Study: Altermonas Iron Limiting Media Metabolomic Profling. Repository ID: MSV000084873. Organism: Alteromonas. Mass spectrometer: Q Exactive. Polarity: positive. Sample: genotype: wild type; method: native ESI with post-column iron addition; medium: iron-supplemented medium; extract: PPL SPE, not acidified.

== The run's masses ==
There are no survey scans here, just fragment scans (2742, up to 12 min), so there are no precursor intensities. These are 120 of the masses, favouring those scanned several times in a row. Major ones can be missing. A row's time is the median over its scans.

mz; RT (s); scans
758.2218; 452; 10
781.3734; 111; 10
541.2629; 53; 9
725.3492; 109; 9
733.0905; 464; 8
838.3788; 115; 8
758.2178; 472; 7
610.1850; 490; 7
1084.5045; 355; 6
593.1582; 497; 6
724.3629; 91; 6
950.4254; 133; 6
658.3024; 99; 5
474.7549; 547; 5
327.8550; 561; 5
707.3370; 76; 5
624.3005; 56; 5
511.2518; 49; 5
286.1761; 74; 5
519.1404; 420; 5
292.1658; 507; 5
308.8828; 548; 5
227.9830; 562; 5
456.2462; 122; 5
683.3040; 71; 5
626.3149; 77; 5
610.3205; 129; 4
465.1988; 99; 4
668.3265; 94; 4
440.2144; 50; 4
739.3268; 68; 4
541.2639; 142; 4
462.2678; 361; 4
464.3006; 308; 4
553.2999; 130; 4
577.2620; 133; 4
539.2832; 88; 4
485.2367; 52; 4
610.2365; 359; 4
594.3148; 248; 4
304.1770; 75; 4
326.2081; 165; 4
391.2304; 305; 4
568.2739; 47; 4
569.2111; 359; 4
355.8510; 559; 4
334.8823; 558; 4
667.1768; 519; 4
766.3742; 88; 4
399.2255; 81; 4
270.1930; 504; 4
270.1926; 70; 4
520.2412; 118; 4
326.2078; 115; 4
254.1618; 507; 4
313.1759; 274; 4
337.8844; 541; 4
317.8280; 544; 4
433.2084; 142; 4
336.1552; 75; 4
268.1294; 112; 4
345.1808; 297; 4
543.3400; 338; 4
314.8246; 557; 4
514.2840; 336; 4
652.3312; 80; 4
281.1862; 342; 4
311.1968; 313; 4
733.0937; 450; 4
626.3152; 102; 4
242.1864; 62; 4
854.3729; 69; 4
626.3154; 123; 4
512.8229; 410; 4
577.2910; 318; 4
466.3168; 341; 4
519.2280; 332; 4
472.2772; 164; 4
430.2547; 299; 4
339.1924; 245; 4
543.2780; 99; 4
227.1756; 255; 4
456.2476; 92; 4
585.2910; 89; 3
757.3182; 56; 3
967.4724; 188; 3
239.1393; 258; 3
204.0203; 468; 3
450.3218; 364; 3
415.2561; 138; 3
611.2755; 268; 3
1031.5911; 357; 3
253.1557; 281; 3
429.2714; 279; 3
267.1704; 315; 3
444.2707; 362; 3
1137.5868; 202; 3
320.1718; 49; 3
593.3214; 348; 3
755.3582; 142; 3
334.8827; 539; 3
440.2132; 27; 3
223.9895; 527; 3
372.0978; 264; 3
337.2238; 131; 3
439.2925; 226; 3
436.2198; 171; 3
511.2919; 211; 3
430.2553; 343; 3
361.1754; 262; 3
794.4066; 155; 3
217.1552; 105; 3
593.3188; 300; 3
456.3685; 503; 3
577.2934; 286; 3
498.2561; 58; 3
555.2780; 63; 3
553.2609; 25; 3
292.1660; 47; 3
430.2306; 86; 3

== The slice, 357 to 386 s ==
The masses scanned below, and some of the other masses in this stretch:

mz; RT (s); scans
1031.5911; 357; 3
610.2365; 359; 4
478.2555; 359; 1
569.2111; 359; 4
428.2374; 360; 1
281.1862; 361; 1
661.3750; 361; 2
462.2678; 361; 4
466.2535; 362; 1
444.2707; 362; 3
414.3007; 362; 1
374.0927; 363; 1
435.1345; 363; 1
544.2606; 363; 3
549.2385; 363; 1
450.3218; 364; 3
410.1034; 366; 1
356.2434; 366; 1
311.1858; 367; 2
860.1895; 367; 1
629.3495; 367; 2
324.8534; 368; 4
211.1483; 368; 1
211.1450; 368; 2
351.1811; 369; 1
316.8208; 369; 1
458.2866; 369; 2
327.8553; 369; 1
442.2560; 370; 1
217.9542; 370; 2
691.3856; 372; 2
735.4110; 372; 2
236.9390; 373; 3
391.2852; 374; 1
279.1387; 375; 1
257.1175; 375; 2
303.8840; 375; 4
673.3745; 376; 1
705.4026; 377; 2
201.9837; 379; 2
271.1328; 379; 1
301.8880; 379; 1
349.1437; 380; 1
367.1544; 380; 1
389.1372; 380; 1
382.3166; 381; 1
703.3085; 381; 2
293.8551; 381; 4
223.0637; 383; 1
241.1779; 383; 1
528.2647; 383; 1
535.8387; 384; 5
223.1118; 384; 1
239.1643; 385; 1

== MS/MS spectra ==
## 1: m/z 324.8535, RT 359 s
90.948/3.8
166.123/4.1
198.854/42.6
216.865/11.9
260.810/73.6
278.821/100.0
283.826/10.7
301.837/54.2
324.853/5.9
Likely inorganic or metal-containing ion.

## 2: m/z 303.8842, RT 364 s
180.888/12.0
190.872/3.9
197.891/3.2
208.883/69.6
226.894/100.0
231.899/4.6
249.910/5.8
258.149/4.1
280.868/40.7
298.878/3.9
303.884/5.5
Likely inorganic or metal-containing ion.

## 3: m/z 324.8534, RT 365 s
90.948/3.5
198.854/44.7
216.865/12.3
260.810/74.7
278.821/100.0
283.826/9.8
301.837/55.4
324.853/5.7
Likely inorganic or metal-containing ion.

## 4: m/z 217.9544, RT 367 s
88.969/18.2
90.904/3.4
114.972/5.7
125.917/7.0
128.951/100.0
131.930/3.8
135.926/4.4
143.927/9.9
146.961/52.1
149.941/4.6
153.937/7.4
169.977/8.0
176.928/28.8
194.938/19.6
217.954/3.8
Likely inorganic or metal-containing ion.

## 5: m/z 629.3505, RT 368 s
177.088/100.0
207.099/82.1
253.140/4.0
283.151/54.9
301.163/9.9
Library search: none. Tentative formulas, best first: C30H54NaO12+ 0.28.

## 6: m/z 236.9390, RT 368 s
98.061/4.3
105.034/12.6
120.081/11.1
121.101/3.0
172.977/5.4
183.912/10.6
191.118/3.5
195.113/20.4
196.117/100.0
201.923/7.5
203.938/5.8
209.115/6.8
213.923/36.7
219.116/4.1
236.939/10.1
Likely inorganic or metal-containing ion. This scan alone may not settle the call.

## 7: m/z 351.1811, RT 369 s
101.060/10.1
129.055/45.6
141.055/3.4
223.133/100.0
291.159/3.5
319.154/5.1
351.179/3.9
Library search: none. Tentative formulas, best first: C19H27O6+ 0.78. The first would be C19H26O6 as [M+H]+. Under C19H27O6+: fragments: 319.154 C18H23O5+, 223.133 C13H19O3+, 129.055 C6H9O3+, 101.060 C5H9O2+.

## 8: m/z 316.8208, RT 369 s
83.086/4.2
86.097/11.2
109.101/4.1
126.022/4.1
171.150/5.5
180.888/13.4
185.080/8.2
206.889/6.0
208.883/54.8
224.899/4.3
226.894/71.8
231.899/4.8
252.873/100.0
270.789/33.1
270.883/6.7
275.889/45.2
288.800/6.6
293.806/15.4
Likely inorganic or metal-containing ion.

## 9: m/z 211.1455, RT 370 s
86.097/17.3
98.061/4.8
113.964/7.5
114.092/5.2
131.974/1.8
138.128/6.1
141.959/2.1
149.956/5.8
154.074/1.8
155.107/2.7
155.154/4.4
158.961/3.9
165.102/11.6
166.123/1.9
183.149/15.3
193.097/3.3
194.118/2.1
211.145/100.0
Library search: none. No confident formula. Losses from the precursor: NH3 to 194.118. By mass alone: 166.123 C10H16NO+, 165.102 C9H13N2O+, 155.154 C9H19N2+, 155.107 C9H15O2+, 138.128 C9H16N+, 114.092 C6H12NO+, 98.061 C5H8NO+, 86.097 C5H12N+. Possible markers: 86.097 (leucine or isoleucine immonium).

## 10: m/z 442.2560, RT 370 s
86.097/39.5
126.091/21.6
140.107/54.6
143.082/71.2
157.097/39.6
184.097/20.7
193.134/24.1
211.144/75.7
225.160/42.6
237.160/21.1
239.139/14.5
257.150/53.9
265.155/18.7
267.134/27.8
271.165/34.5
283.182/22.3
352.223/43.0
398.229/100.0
The ion is C21H36N3O7+.
Assigned peaks: 398.229 C19H32N3O6+ (C2H4O lost) | 352.223 C18H30N3O4+ (C3H6O3 lost) | 271.165 C13H23N2O4+ | 267.134 C13H19N2O4+ | 265.155 C14H21N2O3+ | 257.150 C12H21N2O4+ | 239.139 C12H19N2O3+ | 237.160 C13H21N2O2+ | 225.160 C12H21N2O2+ | 211.144 C11H19N2O2+ | 193.134 C11H17N2O+ | 184.097 C9H14NO3+ | 157.097 C7H13N2O2+ | 143.082 C6H11N2O2+ | 140.107 C8H14NO+ | 126.091 C7H12NO+ | 86.097 C5H12N+

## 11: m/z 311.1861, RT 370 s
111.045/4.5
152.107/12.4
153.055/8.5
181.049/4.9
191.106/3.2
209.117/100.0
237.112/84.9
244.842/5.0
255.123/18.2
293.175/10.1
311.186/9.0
C17H27O5+; most likely C17H26O5 as [M+H]+. No structure assigned.
Assigned peaks: 311.186 C17H27O5+ precursor | 293.175 C17H25O4+ (H2O lost) | 255.123 C13H19O5+ (C4H8 lost) | 237.112 C13H17O4+ (C4H10O lost) | 209.117 C12H17O3+ | 181.049 C9H9O4+ | 153.055 C8H9O3+ | 111.045 C6H7O2+

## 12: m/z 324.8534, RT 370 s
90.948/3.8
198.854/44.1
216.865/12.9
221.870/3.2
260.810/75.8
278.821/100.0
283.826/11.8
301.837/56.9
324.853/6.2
Likely inorganic or metal-containing ion.

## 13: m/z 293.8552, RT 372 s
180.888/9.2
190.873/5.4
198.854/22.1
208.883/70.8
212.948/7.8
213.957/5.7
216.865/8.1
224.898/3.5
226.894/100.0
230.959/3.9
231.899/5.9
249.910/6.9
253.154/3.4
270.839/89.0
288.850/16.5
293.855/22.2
Likely inorganic or metal-containing ion.

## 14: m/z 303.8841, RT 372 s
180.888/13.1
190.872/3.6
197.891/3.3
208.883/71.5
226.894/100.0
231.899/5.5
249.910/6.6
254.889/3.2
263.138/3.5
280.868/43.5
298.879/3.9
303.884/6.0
Likely inorganic or metal-containing ion.

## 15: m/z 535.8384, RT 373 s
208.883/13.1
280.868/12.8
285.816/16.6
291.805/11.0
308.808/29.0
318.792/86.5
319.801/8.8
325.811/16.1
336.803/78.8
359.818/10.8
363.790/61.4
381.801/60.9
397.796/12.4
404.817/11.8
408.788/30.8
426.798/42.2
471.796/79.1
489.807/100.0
Likely inorganic or metal-containing ion.

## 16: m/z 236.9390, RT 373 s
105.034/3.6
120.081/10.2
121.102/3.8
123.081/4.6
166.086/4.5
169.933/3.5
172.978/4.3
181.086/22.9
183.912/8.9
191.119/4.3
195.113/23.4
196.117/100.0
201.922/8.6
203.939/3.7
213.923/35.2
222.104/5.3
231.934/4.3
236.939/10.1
Likely inorganic or metal-containing ion. This scan alone may not settle the call.

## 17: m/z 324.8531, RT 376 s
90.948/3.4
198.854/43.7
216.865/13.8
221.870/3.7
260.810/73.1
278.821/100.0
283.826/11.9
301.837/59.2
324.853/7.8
Likely inorganic or metal-containing ion.

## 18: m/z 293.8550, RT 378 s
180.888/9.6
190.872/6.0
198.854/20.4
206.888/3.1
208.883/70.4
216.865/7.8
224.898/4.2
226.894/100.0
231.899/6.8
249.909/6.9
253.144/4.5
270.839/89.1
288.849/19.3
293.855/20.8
Likely inorganic or metal-containing ion.

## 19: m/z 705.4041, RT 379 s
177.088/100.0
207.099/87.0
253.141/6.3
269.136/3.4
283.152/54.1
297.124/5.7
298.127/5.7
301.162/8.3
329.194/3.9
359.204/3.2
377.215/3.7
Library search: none. No confident formula.

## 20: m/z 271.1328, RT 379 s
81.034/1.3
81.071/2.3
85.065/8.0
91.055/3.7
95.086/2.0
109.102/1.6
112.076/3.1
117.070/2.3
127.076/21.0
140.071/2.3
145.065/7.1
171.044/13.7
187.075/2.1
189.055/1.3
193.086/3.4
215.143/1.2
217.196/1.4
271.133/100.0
C17H19O3+; most likely C17H18O3 as [M+H]+. No structure assigned. Likely class: Pyrans.
Assigned peaks: 271.133 C17H19O3+ precursor | 215.143 C15H19O+ (C2O2 lost) | 193.086 C11H13O3+ (C6H6 lost) | 189.055 C11H9O3+ (C6H10 lost) | 187.075 C12H11O2+ (C5H8O lost) | 171.044 C11H7O2+ | 145.065 C10H9O+ | 127.076 C7H11O2+ | 117.070 C9H9+ | 109.102 C8H13+ | 95.086 C7H11+ | 91.055 C7H7+ | 85.065 C5H9O+ | 81.071 C6H9+ | 81.034 C5H5O+

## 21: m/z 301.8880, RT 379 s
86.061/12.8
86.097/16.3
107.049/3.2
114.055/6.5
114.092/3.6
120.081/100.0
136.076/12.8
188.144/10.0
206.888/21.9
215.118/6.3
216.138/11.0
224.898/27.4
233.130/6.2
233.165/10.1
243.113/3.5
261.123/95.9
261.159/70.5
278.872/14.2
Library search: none. No confident formula. By mass alone: 86.097 C5H12N+, 86.061 C4H8NO+. Possible markers: 86.097 (leucine or isoleucine immonium).

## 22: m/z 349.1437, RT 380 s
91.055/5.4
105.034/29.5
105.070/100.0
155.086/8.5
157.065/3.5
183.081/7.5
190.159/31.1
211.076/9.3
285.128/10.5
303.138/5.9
The ion is C22H21O4+.
Assigned peaks: 303.138 C21H19O2+ (CH2O2 lost) | 285.128 C21H17O+ (CH2O2 + H2O lost) | 211.076 C14H11O2+ | 183.081 C13H11O+ | 155.086 C12H11+ | 105.070 C8H9+ | 105.034 C7H5O+ | 91.055 C7H7+

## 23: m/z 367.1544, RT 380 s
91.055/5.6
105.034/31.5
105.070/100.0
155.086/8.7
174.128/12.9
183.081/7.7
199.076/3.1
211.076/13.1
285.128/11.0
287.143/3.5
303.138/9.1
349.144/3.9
Ion formula probably C22H23O5+.
Assigned peaks: 303.138 C21H19O2+ (CH2O2 + H2O lost) | 285.128 C21H17O+ | 211.076 C14H11O2+ | 183.081 C13H11O+ | 155.086 C12H11+ | 105.070 C8H9+ | 105.034 C7H5O+ | 91.055 C7H7+

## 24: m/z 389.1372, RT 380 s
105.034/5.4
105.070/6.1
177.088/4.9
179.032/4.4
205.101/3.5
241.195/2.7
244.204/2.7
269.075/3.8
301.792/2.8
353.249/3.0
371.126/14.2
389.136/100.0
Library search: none. No confident formula. Losses from the precursor: H2O to 371.126. By mass alone: 105.070 C8H9+.

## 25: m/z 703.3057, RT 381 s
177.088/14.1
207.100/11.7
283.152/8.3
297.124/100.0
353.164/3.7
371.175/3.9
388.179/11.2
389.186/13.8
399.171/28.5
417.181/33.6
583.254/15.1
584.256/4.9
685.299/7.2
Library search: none. No confident formula.

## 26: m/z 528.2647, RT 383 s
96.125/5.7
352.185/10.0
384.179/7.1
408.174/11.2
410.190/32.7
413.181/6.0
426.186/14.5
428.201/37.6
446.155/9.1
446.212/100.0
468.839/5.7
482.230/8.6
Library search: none. No confident formula.

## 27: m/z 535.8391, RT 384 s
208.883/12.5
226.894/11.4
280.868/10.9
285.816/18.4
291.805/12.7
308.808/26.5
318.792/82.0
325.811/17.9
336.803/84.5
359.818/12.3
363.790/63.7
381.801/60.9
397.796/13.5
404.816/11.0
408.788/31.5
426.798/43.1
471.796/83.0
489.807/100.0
Likely inorganic or metal-containing ion.

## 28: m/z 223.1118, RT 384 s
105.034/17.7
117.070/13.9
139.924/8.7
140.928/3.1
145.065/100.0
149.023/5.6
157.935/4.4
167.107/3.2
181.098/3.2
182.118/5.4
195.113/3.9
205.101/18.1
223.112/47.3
The ion is C16H15O+.
Assigned peaks: 223.112 C16H15O+ precursor | 205.101 C16H13+ (H2O lost) | 145.065 C10H9O+ (C6H6 lost) | 117.070 C9H9+ | 105.034 C7H5O+

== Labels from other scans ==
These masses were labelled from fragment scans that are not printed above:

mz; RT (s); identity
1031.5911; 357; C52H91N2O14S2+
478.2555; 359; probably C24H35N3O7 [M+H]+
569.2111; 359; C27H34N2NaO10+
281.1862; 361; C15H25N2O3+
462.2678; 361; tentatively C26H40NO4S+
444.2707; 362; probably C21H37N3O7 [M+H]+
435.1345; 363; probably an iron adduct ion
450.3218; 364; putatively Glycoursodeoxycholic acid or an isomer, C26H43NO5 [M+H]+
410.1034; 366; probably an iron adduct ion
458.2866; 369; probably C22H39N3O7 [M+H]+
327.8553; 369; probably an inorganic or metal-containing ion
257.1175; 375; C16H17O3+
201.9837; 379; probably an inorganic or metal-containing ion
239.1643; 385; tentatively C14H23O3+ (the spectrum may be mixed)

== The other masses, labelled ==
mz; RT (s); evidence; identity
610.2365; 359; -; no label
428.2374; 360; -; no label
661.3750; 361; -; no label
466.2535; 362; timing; probably [M+Na]+ of the molecule that gives 444.2707 (C21H37N3O7)
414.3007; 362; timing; probably [M+H-2H2O]+ of the molecule that gives 450.3218 (putatively Glycoursodeoxycholic acid or an isomer)
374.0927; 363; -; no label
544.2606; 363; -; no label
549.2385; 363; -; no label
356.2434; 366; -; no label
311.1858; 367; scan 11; probably C17H26O5 [M+H]+
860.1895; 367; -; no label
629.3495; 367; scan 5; no label
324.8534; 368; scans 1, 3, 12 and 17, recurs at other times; probably an inorganic or metal-containing ion (perhaps background, or a peak's tail)
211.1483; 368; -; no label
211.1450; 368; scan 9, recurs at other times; no label (perhaps background, or a peak's tail)
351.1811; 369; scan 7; no label
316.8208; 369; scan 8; probably an inorganic or metal-containing ion
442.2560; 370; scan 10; C21H36N3O7+
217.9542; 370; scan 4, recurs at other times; probably an inorganic or metal-containing ion (perhaps background, or a peak's tail)
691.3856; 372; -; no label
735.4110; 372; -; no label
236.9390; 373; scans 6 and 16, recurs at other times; probably an inorganic or metal-containing ion (perhaps background, or a peak's tail)
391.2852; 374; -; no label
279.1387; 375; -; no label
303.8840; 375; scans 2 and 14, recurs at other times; probably an inorganic or metal-containing ion (perhaps background, or a peak's tail)
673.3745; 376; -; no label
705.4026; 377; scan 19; no label
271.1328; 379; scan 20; probably C17H18O3 [M+H]+
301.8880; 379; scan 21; no label
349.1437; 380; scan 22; C22H21O4+
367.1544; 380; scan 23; tentatively C22H23O5+
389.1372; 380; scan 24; no label
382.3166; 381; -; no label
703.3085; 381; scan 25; no label
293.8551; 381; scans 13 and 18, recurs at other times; probably an inorganic or metal-containing ion (perhaps background, or a peak's tail)
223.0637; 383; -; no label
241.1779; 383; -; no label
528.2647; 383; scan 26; no label
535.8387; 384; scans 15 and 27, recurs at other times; probably an inorganic or metal-containing ion (perhaps background, or a peak's tail)
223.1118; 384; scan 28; C16H15O+

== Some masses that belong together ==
- At 362 s, 2 masses probably come from one molecule, C21H37N3O7: 444.2707 [M+H]+ and 466.2535 [M+Na]+.
- At 364 s, 2 masses probably come from one molecule, putatively Glycoursodeoxycholic acid or an isomer (C26H43NO5): 450.3218 [M+H]+ and 414.3007 [M+H-2H2O]+.